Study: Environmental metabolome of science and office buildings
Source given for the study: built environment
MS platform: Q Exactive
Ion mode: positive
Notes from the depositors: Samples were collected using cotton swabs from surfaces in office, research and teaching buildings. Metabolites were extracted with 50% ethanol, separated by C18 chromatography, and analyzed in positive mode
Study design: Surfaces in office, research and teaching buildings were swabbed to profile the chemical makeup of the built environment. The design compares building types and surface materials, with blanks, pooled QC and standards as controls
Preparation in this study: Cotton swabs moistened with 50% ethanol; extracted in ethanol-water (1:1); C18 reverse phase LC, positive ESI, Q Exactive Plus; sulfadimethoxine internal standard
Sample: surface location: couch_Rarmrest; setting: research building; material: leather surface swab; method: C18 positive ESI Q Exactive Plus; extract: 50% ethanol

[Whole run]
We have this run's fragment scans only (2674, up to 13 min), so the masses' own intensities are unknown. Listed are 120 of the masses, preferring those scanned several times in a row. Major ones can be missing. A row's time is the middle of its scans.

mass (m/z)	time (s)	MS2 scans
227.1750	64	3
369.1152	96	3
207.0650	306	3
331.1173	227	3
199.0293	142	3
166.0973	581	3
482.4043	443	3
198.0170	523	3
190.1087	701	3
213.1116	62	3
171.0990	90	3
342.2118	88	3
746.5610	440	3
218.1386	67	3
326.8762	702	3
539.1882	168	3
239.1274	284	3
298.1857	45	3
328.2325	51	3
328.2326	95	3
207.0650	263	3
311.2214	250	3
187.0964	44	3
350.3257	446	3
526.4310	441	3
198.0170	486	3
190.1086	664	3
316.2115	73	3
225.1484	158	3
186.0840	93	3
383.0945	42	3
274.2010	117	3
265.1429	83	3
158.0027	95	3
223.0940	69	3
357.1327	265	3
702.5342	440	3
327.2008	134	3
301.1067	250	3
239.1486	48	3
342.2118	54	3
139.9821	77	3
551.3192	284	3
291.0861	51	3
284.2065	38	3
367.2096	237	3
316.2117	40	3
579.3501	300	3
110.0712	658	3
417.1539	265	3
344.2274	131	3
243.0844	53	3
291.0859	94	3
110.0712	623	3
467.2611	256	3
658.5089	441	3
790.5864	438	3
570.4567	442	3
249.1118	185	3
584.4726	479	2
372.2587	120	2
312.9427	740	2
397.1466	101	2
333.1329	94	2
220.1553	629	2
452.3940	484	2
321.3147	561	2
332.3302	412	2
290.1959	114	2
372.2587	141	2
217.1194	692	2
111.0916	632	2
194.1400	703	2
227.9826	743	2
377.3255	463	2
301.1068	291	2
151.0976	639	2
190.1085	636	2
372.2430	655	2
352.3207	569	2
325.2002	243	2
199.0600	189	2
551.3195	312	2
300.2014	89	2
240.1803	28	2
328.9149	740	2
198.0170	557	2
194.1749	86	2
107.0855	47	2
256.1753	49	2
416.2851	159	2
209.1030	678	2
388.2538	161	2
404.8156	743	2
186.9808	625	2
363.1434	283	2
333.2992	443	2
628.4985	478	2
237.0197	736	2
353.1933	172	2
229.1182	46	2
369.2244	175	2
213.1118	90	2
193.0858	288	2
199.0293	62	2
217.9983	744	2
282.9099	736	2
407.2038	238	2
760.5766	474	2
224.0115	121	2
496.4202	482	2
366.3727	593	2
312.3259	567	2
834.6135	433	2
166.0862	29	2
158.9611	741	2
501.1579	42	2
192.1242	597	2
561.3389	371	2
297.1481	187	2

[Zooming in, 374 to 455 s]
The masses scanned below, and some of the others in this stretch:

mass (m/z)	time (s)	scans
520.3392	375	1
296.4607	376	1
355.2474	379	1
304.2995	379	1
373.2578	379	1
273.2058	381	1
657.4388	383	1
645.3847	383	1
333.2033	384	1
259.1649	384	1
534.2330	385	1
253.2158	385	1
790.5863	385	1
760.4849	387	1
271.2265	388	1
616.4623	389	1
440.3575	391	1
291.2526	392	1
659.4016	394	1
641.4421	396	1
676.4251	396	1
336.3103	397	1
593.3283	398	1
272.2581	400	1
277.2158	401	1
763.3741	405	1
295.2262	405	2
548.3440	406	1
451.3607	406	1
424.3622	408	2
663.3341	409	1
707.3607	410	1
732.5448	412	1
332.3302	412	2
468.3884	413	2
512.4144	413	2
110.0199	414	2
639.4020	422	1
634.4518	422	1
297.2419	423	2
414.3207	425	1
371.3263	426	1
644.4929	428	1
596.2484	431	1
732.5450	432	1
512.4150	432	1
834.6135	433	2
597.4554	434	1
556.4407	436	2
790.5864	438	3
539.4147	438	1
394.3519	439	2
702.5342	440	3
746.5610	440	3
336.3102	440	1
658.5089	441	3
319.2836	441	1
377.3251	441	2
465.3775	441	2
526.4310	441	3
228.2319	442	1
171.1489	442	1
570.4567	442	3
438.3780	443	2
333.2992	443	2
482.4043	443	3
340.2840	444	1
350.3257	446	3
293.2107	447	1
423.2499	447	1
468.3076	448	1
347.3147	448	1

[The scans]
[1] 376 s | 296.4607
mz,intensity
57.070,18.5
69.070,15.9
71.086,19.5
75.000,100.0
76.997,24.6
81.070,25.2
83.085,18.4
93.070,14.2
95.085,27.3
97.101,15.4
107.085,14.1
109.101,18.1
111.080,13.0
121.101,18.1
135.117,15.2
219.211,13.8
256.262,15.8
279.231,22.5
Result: Small ions: 95.085 C7H11+, 93.070 C7H9+, 83.085 C6H11+, 81.070 C6H9+, 71.086 C5H11+, 69.070 C5H9+, 57.070 C4H9+. No formula scored well. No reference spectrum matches.

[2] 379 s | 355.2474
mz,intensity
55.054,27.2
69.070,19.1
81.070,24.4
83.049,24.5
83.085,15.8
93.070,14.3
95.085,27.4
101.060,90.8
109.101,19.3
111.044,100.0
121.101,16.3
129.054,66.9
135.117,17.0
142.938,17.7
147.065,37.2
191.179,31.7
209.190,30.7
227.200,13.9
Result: Ion formula C20H35O5+; adduct and structure open. (p = 0.98).
Peak formulas, by exact mass:
227.200 C14H27O2+
209.190 C14H25O+
191.179 C14H23+
147.065 C6H11O4+
135.117 C10H15+
129.054 C6H9O3+
121.101 C9H13+
111.044 C6H7O2+
109.101 C8H13+
101.060 C5H9O2+
95.085 C7H11+
93.070 C7H9+
83.085 C6H11+
83.049 C5H7O+
81.070 C6H9+
69.070 C5H9+
55.054 C4H7+

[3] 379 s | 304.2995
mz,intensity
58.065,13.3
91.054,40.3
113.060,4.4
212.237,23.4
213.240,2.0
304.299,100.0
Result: Ion formula C21H38N+; adduct and structure open. (p = 1.00). Class: Benzene and substituted derivatives.
Peak formulas, by exact mass:
304.299 C21H38N+ precursor
212.237 C14H30N+ loss of C7H8
91.054 C7H7+
58.065 C3H8N+

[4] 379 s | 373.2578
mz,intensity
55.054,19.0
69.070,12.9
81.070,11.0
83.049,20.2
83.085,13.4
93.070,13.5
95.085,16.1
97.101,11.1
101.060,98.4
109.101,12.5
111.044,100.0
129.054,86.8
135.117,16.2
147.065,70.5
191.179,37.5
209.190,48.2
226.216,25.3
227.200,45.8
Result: Level 3: related to the [M+H]+ ion of 3-hydroxytetradecanoyl glutamic acid, CCCCCCCCCCCC(O)CC(=O)NC(CCC(=O)O)C(=O)O, with +CH -N (-0.9952 Da). That gives C20H36O6 ([M+H]+). The link is tentative.
Peak formulas, by exact mass:
209.190 C14H25O+
191.179 C14H23+
147.065 C6H11O4+
135.117 C10H15+
129.054 C6H9O3+
109.101 C8H13+
101.060 C5H9O2+
97.101 C7H13+
95.085 C7H11+
93.070 C7H9+
83.085 C6H11+
83.049 C5H7O+
81.070 C6H9+
69.070 C5H9+
55.054 C4H7+

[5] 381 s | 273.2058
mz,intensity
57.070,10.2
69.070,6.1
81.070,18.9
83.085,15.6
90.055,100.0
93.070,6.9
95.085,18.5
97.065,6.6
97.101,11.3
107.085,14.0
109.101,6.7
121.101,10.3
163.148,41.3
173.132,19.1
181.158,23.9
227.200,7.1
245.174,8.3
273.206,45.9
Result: Ion C15H29O4+, likely [M+H]+ of C15H28O4; structure open. (p = 0.79).
Peak formulas, by exact mass:
273.206 C15H29O4+ precursor
245.174 C13H25O4+ loss of C2H4
227.200 C14H27O2+ loss of CH2O2
181.158 C12H21O+ loss of C3H8O3
173.132 C13H17+
163.148 C12H19+
121.101 C9H13+
109.101 C8H13+
107.085 C8H11+
97.101 C7H13+
97.065 C6H9O+
95.085 C7H11+
93.070 C7H9+
83.085 C6H11+
81.070 C6H9+
69.070 C5H9+
57.070 C4H9+
Structure candidates for C15H28O4 [M+H]+, most likely first:
13-ethoxy-13-oxotridecanoic acid, CCOC(=O)CCCCCCCCCCCC(=O)O, p=44%
not listed, p=56%

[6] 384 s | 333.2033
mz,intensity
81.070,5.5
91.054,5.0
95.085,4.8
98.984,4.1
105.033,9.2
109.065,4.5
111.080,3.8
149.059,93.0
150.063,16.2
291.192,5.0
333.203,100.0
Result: Ion formula C18H30NaO4+; adduct and structure open. Another ion of the same compound would help confirm this. (p = 0.96).
Peak formulas, by exact mass:
333.203 C18H30NaO4+ precursor
291.192 C16H28NaO3+ loss of C2H2O
149.059 C9H9O2+
111.080 C7H11O+
109.065 C7H9O+
105.033 C7H5O+
95.085 C7H11+
91.054 C7H7+
81.070 C6H9+

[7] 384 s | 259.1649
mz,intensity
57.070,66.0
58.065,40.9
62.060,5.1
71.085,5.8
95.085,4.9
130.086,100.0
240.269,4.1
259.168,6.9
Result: Ion formula C12H23N2O4+; adduct and structure open. (p = 0.92).
Peak formulas, by exact mass:
130.086 C6H12NO2+
95.085 C7H11+
71.085 C5H11+
62.060 C2H8NO+
58.065 C3H8N+
57.070 C4H9+

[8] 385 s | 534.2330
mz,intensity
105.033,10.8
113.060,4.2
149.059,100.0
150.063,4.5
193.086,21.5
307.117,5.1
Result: Ion C27H36NO10+, likely [M+NH4]+ of C27H32O10; structure open. (p = 0.98).
Peak formulas, by exact mass:
307.117 C16H19O6+
193.086 C11H13O3+
149.059 C9H9O2+
113.060 C6H9O2+
105.033 C7H5O+
Structure candidates for C27H32O10 [M+NH4]+, most likely first:
O=C(CCCC(=O)OCCOCCOC(=O)c1ccccc1)OCCOCCOC(=O)c1ccccc1 (in silico), p=20%
not listed, p=80%

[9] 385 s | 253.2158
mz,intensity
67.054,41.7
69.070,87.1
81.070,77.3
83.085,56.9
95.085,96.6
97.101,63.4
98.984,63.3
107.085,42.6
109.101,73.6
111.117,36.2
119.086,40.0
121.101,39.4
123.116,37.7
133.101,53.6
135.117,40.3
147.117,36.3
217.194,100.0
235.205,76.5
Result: Ion formula C16H29O2+; adduct and structure open. (p = 1.00). Class: Fatty Acyls.
Peak formulas, by exact mass:
235.205 C16H27O+ loss of H2O
217.194 C16H25+ loss of 2 H2O
135.117 C10H15+
133.101 C10H13+
123.116 C9H15+
121.101 C9H13+
119.086 C9H11+
111.117 C8H15+
109.101 C8H13+
107.085 C8H11+
97.101 C7H13+
95.085 C7H11+
83.085 C6H11+
81.070 C6H9+
69.070 C5H9+
67.054 C5H7+

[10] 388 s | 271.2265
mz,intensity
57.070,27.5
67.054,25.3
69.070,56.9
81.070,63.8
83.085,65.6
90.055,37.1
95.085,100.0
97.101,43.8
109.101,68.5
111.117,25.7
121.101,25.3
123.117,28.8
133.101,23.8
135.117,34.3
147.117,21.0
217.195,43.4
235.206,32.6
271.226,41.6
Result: Ion C16H31O3+, likely [M+H]+ of C16H30O3; structure open. (p = 0.91). Class: Fatty Acyls.
Peak formulas, by exact mass:
271.226 C16H31O3+ precursor
235.206 C16H27O+ loss of 2 H2O
217.195 C16H25+ loss of 3 H2O
147.117 C11H15+
135.117 C10H15+
133.101 C10H13+
123.117 C9H15+
121.101 C9H13+
111.117 C8H15+
109.101 C8H13+
97.101 C7H13+
95.085 C7H11+
83.085 C6H11+
81.070 C6H9+
69.070 C5H9+
67.054 C5H7+
57.070 C4H9+

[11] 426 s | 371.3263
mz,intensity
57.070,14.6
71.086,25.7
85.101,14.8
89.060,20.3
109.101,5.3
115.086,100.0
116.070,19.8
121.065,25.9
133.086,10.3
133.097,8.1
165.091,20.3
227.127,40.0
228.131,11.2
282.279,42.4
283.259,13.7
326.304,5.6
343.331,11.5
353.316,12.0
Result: Mass differences fit H2O to 353.316, CO to 343.331. Small ions: 133.097 C5H13N2O2+, 133.086 C6H13O3+, 121.065 C8H9O+, 116.070 C5H10NO2+, 115.086 C5H11N2O+, 109.101 C8H13+, 89.060 C4H9O2+, 85.101 C6H13+, 71.086 C5H11+, 57.070 C4H9+. No formula scored well. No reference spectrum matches.

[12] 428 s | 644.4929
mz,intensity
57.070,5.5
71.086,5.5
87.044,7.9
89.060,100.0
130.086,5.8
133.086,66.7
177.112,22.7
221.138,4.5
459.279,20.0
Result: Ion formula C32H70NO11+; adduct and structure open. (p = 0.96). Class: Organooxygen compounds.
Peak formulas, by exact mass:
459.279 C20H43O11+
221.138 C10H21O5+
177.112 C8H17O4+
133.086 C6H13O3+
89.060 C4H9O2+
87.044 C4H7O2+
71.086 C5H11+
57.070 C4H9+

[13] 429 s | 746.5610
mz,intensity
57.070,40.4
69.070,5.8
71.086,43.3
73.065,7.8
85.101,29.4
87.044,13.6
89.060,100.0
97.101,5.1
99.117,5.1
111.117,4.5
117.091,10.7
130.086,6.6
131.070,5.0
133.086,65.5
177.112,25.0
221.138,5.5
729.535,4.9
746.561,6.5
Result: Ion C37H80NO13+, likely [M+NH4]+ of C37H76O13; structure open. (p = 0.97). Class: Organooxygen compounds.
Peak formulas, by exact mass:
746.561 C37H80NO13+ precursor
729.535 C37H77O13+ loss of NH3
221.138 C10H21O5+
177.112 C8H17O4+
133.086 C6H13O3+
131.070 C6H11O3+
117.091 C6H13O2+
111.117 C8H15+
99.117 C7H15+
97.101 C7H13+
89.060 C4H9O2+
87.044 C4H7O2+
85.101 C6H13+
73.065 C4H9O+
71.086 C5H11+
69.070 C5H9+
57.070 C4H9+

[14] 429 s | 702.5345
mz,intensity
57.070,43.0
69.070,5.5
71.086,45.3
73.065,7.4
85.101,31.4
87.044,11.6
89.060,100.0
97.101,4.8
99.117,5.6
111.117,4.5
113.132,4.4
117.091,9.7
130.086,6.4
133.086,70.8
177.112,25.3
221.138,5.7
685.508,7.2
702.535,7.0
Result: Ion C35H76NO12+, likely [M+NH4]+ of C35H72O12; structure open. (p = 0.96). Class: Organooxygen compounds.
Peak formulas, by exact mass:
702.535 C35H76NO12+ precursor
685.508 C35H73O12+ loss of NH3
221.138 C10H21O5+
177.112 C8H17O4+
133.086 C6H13O3+
117.091 C6H13O2+
113.132 C8H17+
111.117 C8H15+
99.117 C7H15+
97.101 C7H13+
89.060 C4H9O2+
87.044 C4H7O2+
85.101 C6H13+
73.065 C4H9O+
71.086 C5H11+
69.070 C5H9+
57.070 C4H9+

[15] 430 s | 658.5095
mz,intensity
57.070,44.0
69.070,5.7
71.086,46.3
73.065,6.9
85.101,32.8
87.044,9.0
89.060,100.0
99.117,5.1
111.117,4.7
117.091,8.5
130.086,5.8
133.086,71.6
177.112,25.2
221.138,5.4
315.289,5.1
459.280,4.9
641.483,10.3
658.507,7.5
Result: Ion formula C33H72NO11+; adduct and structure open. (p = 1.00). Class: Organooxygen compounds.
Peak formulas, by exact mass:
658.507 C33H72NO11+ precursor
641.483 C33H69O11+ loss of NH3
459.280 C20H43O11+
315.289 C19H39O3+
221.138 C10H21O5+
177.112 C8H17O4+
133.086 C6H13O3+
117.091 C6H13O2+
111.117 C8H15+
99.117 C7H15+
89.060 C4H9O2+
87.044 C4H7O2+
85.101 C6H13+
73.065 C4H9O+
71.086 C5H11+
69.070 C5H9+
57.070 C4H9+

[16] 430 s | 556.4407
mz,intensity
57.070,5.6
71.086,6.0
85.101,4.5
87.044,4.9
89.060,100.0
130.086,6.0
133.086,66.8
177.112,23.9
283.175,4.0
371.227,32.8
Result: Ion formula C28H62NO9+; adduct and structure open. (p = 1.00).
Peak formulas, by exact mass:
371.227 C16H35O9+
283.175 C12H27O7+
177.112 C8H17O4+
133.086 C6H13O3+
89.060 C4H9O2+
87.044 C4H7O2+
85.101 C6H13+
71.086 C5H11+
57.070 C4H9+

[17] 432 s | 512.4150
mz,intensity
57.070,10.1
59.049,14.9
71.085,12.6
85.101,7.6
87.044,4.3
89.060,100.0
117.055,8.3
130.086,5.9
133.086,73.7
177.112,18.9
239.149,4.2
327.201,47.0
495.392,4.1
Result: Ion formula C26H58NO8+; adduct and structure open. (p = 0.99). Class: Organooxygen compounds.
Peak formulas, by exact mass:
327.201 C14H31O8+
239.149 C10H23O6+
177.112 C8H17O4+
133.086 C6H13O3+
117.055 C5H9O3+
89.060 C4H9O2+
87.044 C4H7O2+
85.101 C6H13+
71.085 C5H11+
59.049 C3H7O+
57.070 C4H9+

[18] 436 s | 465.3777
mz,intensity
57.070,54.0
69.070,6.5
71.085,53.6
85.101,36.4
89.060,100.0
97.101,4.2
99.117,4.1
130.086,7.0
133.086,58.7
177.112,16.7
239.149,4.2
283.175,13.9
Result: Ion C25H53O7+, likely [M+H]+ of C25H52O7; structure open. (p = 0.97).
Peak formulas, by exact mass:
283.175 C12H27O7+
239.149 C10H23O6+
99.117 C7H15+
97.101 C7H13+
85.101 C6H13+
71.085 C5H11+
69.070 C5H9+
57.070 C4H9+

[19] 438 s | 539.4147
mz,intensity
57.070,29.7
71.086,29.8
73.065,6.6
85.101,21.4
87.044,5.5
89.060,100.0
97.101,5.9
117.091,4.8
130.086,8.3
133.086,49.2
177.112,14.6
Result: [M+H]+ of C28H58O9; probably Octaethylene glycol monododecyl ether, CCCCCCCCCCCCOCCOCCOCCOCCOCCOCCOCCOCCO or a near isomer. (p = 0.70).
Peak formulas, by exact mass:
177.112 C8H17O4+
133.086 C6H13O3+
117.091 C6H13O2+
97.101 C7H13+
89.060 C4H9O2+
87.044 C4H7O2+
85.101 C6H13+
73.065 C4H9O+
71.086 C5H11+
57.070 C4H9+

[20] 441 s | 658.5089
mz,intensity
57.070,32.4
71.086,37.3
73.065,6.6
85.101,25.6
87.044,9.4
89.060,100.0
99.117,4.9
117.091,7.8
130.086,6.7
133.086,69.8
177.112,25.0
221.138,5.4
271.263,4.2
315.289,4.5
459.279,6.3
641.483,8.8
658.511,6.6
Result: Ion formula C33H72NO11+; adduct and structure open. (p = 1.00). Class: Organooxygen compounds.
Peak formulas, by exact mass:
658.511 C33H72NO11+ precursor
641.483 C33H69O11+ loss of NH3
459.279 C20H43O11+
315.289 C19H39O3+
271.263 C17H35O2+
221.138 C10H21O5+
177.112 C8H17O4+
133.086 C6H13O3+
117.091 C6H13O2+
99.117 C7H15+
89.060 C4H9O2+
87.044 C4H7O2+
85.101 C6H13+
73.065 C4H9O+
71.086 C5H11+
57.070 C4H9+

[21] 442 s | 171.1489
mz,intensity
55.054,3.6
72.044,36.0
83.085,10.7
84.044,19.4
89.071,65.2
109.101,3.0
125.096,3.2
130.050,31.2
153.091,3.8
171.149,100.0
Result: Ion C9H19N2O+, likely [M+H]+ of C9H18N2O; structure open. (p = 0.92).
Peak formulas, by exact mass:
171.149 C9H19N2O+ precursor
125.096 C8H13O+ loss of CH6N2
109.101 C8H13+ loss of CH6N2O
89.071 C3H9N2O+ loss of C6H10
84.044 C4H6NO+ loss of C5H13N
83.085 C6H11+ loss of C3H8N2O
72.044 C3H6NO+ loss of C6H13N
55.054 C4H7+
Structure candidates for C9H18N2O [M+H]+, most likely first:
3-Cyclohexyl-1,1-dimethylurea, CN(C)C(=O)NC1CCCCC1, p=14%
not listed, p=86%

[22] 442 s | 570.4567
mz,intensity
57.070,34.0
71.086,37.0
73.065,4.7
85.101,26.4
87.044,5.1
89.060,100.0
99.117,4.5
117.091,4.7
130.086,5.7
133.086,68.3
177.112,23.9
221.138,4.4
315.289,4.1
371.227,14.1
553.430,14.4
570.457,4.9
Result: Ion formula C29H64NO9+; adduct and structure open. (p = 1.00). Class: Organooxygen compounds.
Peak formulas, by exact mass:
570.457 C29H64NO9+ precursor
553.430 C29H61O9+ loss of NH3
371.227 C16H35O9+
221.138 C10H21O5+
177.112 C8H17O4+
133.086 C6H13O3+
117.091 C6H13O2+
99.117 C7H15+
89.060 C4H9O2+
87.044 C4H7O2+
85.101 C6H13+
73.065 C4H9O+
71.086 C5H11+
57.070 C4H9+

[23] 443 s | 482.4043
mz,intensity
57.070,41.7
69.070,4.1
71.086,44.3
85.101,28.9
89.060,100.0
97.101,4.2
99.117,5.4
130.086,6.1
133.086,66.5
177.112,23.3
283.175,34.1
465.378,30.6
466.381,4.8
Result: Elutes with scan 18, and together they fit one molecule, C25H52O7, as [M+H]+ there and [M+NH4]+ here. So this ion is probably C25H56NO7+.
Peak formulas, by exact mass:
465.378 C25H53O7+ loss of NH3
283.175 C12H27O7+
99.117 C7H15+
97.101 C7H13+
85.101 C6H13+
71.086 C5H11+
69.070 C5H9+
57.070 C4H9+

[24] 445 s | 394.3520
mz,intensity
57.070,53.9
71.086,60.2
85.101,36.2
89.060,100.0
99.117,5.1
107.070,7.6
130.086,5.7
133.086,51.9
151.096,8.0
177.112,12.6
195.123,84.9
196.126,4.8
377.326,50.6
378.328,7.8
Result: Ion C21H48NO5+, likely [M+NH4]+ of C21H44O5; structure open. (p = 0.99). Class: Organooxygen compounds.
Peak formulas, by exact mass:
377.326 C21H45O5+ loss of NH3
195.123 C8H19O5+
151.096 C6H15O4+
107.070 C4H11O3+
99.117 C7H15+
85.101 C6H13+
71.086 C5H11+
57.070 C4H9+

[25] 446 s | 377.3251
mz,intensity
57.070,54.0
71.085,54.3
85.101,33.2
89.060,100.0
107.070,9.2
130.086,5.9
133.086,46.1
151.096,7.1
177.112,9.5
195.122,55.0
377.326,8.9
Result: Comes out with scan 24, and the two masses fit one molecule, C21H44O5, as [M+NH4]+ there and [M+H]+ here. Tentatively 2-[2-[2-(2-tridecoxyethoxy)ethoxy]ethoxy]ethanol, CCCCCCCCCCCCCOCCOCCOCCOCCO or a related isomer (C21H44O5, [M+H]+). (p = 0.58). Class: Organooxygen compounds.
Peak formulas, by exact mass:
377.326 C21H45O5+ precursor
195.122 C8H19O5+
151.096 C6H15O4+
107.070 C4H11O3+
85.101 C6H13+
71.085 C5H11+
57.070 C4H9+

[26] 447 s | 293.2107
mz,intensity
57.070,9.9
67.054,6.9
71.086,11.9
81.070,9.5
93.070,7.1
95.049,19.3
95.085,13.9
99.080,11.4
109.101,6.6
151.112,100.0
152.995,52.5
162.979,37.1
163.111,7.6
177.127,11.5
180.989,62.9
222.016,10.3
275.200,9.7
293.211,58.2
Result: Ion formula C18H29O3+; adduct and structure open. (p = 1.00).
Peak formulas, by exact mass:
293.211 C18H29O3+ precursor
275.200 C18H27O2+ loss of H2O
177.127 C12H17O+
163.111 C11H15O+
151.112 C10H15O+
109.101 C8H13+
99.080 C6H11O+
95.085 C7H11+
95.049 C6H7O+
93.070 C7H9+
81.070 C6H9+
71.086 C5H11+
67.054 C5H7+
57.070 C4H9+

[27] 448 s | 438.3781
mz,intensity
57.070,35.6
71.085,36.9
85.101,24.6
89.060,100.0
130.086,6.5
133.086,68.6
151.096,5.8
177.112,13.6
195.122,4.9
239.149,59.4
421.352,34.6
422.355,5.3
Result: Ion C23H52NO6+, likely [M+NH4]+ of C23H48O6; structure open. (p = 0.99). Class: Organooxygen compounds.
Peak formulas, by exact mass:
421.352 C23H49O6+ loss of NH3
239.149 C10H23O6+
195.122 C8H19O5+
151.096 C6H15O4+
85.101 C6H13+
71.085 C5H11+
57.070 C4H9+

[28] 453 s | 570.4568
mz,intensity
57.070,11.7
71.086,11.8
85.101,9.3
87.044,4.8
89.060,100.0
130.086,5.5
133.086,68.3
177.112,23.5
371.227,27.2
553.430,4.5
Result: Ion formula C29H64NO9+; adduct and structure open. (p = 0.97). Class: Organooxygen compounds.
Peak formulas, by exact mass:
553.430 C29H61O9+ loss of NH3
371.227 C16H35O9+
177.112 C8H17O4+
133.086 C6H13O3+
89.060 C4H9O2+
87.044 C4H7O2+
85.101 C6H13+
71.086 C5H11+
57.070 C4H9+

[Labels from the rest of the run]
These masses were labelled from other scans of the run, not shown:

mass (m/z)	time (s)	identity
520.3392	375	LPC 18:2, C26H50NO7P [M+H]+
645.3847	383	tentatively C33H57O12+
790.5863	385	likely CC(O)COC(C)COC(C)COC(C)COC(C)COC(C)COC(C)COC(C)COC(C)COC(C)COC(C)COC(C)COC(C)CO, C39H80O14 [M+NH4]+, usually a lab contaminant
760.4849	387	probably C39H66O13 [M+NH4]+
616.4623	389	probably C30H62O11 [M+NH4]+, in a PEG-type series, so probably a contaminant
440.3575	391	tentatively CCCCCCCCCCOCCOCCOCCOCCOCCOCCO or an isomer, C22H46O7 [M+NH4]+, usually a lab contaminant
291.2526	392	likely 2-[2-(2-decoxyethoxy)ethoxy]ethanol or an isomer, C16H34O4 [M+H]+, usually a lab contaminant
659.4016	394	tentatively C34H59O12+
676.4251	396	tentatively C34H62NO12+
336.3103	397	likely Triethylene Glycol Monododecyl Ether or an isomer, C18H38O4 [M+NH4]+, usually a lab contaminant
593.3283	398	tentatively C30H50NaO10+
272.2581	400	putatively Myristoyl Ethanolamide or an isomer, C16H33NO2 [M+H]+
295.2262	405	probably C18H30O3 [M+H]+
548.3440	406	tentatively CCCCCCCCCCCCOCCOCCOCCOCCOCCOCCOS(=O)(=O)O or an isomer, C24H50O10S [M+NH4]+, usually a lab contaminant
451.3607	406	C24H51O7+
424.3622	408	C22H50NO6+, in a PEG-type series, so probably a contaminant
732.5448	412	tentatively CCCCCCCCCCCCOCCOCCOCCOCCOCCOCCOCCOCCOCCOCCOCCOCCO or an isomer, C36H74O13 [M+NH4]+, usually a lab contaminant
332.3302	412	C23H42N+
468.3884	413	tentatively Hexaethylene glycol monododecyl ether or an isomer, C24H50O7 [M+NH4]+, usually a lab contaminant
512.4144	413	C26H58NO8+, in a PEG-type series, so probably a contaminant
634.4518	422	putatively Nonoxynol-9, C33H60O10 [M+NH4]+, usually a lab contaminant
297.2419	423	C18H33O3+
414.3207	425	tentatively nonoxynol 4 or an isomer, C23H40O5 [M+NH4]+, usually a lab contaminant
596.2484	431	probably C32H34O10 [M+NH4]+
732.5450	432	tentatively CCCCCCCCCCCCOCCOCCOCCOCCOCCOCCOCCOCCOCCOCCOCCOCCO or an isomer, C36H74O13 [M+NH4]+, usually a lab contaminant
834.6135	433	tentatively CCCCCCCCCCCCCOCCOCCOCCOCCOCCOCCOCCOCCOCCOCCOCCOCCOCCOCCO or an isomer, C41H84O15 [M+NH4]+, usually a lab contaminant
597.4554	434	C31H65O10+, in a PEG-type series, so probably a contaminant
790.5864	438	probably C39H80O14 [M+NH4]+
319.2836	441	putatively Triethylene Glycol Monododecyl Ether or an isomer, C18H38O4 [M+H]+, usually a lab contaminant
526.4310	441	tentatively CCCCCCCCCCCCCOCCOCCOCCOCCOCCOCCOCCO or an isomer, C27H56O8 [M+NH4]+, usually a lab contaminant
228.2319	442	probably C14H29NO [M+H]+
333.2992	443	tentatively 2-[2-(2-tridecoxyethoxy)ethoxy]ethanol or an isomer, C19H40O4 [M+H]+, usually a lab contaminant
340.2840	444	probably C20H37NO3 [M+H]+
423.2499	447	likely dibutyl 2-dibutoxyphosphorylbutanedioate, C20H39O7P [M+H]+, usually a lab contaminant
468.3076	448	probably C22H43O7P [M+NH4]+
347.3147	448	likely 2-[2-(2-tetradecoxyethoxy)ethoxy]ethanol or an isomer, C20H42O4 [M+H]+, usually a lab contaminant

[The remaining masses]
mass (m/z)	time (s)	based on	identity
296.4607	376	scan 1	unlabelled
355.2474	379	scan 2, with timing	probably [M+H-H2O]+ of the molecule that gives 373.2578 (C20H36O6)
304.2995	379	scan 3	C21H38N+
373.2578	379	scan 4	probably C20H36O6 [M+H]+
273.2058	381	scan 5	probably C15H28O4 [M+H]+
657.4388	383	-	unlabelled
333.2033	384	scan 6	probably C18H30NaO4+
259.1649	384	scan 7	C12H23N2O4+
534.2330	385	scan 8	probably C27H32O10 [M+NH4]+
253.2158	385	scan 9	C16H29O2+
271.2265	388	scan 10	probably C16H30O3 [M+H]+
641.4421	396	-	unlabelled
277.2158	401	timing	probably [M+H-H2O]+ of the molecule that gives 295.2262 (C18H30O3)
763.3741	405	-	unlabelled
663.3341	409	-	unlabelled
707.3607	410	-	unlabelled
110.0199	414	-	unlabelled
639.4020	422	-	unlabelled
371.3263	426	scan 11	unlabelled
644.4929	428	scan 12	C32H70NO11+, in a PEG-type series, so probably a contaminant
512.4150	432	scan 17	C26H58NO8+, in a PEG-type series, so probably a contaminant
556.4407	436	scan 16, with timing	probably [M+NH4]+ of the molecule that gives 539.4147 (likely Octaethylene glycol monododecyl ether or an isomer), usually a lab contaminant
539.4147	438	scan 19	likely Octaethylene glycol monododecyl ether or an isomer, C28H58O9 [M+H]+, usually a lab contaminant
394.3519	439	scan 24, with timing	probably [M+NH4]+ of the molecule that gives 377.3251 (C21H44O5), usually a lab contaminant
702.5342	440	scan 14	probably C35H72O12 [M+NH4]+
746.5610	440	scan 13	probably C37H76O13 [M+NH4]+
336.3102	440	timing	probably [M+NH4]+ of the molecule that gives 319.2836 (putatively Triethylene Glycol Monododecyl Ether or an isomer), usually a lab contaminant
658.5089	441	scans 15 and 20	C33H72NO11+
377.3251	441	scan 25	tentatively 2-[2-[2-(2-tridecoxyethoxy)ethoxy]ethoxy]ethanol or an isomer, C21H44O5 [M+H]+, usually a lab contaminant
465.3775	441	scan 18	probably C25H52O7 [M+H]+, in a PEG-type series, so probably a contaminant
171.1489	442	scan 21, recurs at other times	probably C9H18N2O [M+H]+ (perhaps background, or a peak's tail)
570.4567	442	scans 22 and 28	C29H64NO9+, in a PEG-type series, so probably a contaminant
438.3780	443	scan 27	probably C23H48O6 [M+NH4]+, in a PEG-type series, so probably a contaminant
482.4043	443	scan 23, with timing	probably [M+NH4]+ of the molecule that gives 465.3775 (C25H52O7), in a PEG-type series, so probably a contaminant
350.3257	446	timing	probably [M+NH4]+ of the molecule that gives 333.2992 (tentatively 2-[2-(2-tridecoxyethoxy)ethoxy]ethanol or an isomer), usually a lab contaminant
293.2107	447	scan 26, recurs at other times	C18H29O3+ (perhaps background, or a peak's tail)

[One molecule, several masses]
- At 379 s, 2 masses probably come from one molecule, C20H36O6: 373.2578 [M+H]+ and 355.2474 [M+H-H2O]+.
- At 405 s, 2 masses probably come from one molecule, C18H30O3: 295.2262 [M+H]+ and 277.2158 [M+H-H2O]+.
- At 438 s, 2 masses probably come from one molecule, likely Octaethylene glycol monododecyl ether or an isomer (C28H58O9), usually a lab contaminant: 539.4147 [M+H]+ and 556.4407 [M+NH4]+.
- At 441 s, 2 masses probably come from one molecule, putatively Triethylene Glycol Monododecyl Ether or an isomer (C18H38O4), usually a lab contaminant: 319.2836 [M+H]+ and 336.3102 [M+NH4]+.
- At 441 s, 2 masses probably come from one molecule, tentatively 2-[2-[2-(2-tridecoxyethoxy)ethoxy]ethoxy]ethanol or an isomer (C21H44O5), usually a lab contaminant: 377.3251 [M+H]+ and 394.3519 [M+NH4]+.
- At 441 s, 2 masses probably come from one molecule, C25H52O7, in a PEG-type series, so probably a contaminant: 465.3775 [M+H]+ and 482.4043 [M+NH4]+.
- At 443 s, 2 masses probably come from one molecule, tentatively 2-[2-(2-tridecoxyethoxy)ethoxy]ethanol or an isomer (C19H40O4), usually a lab contaminant: 333.2992 [M+H]+ and 350.3257 [M+NH4]+.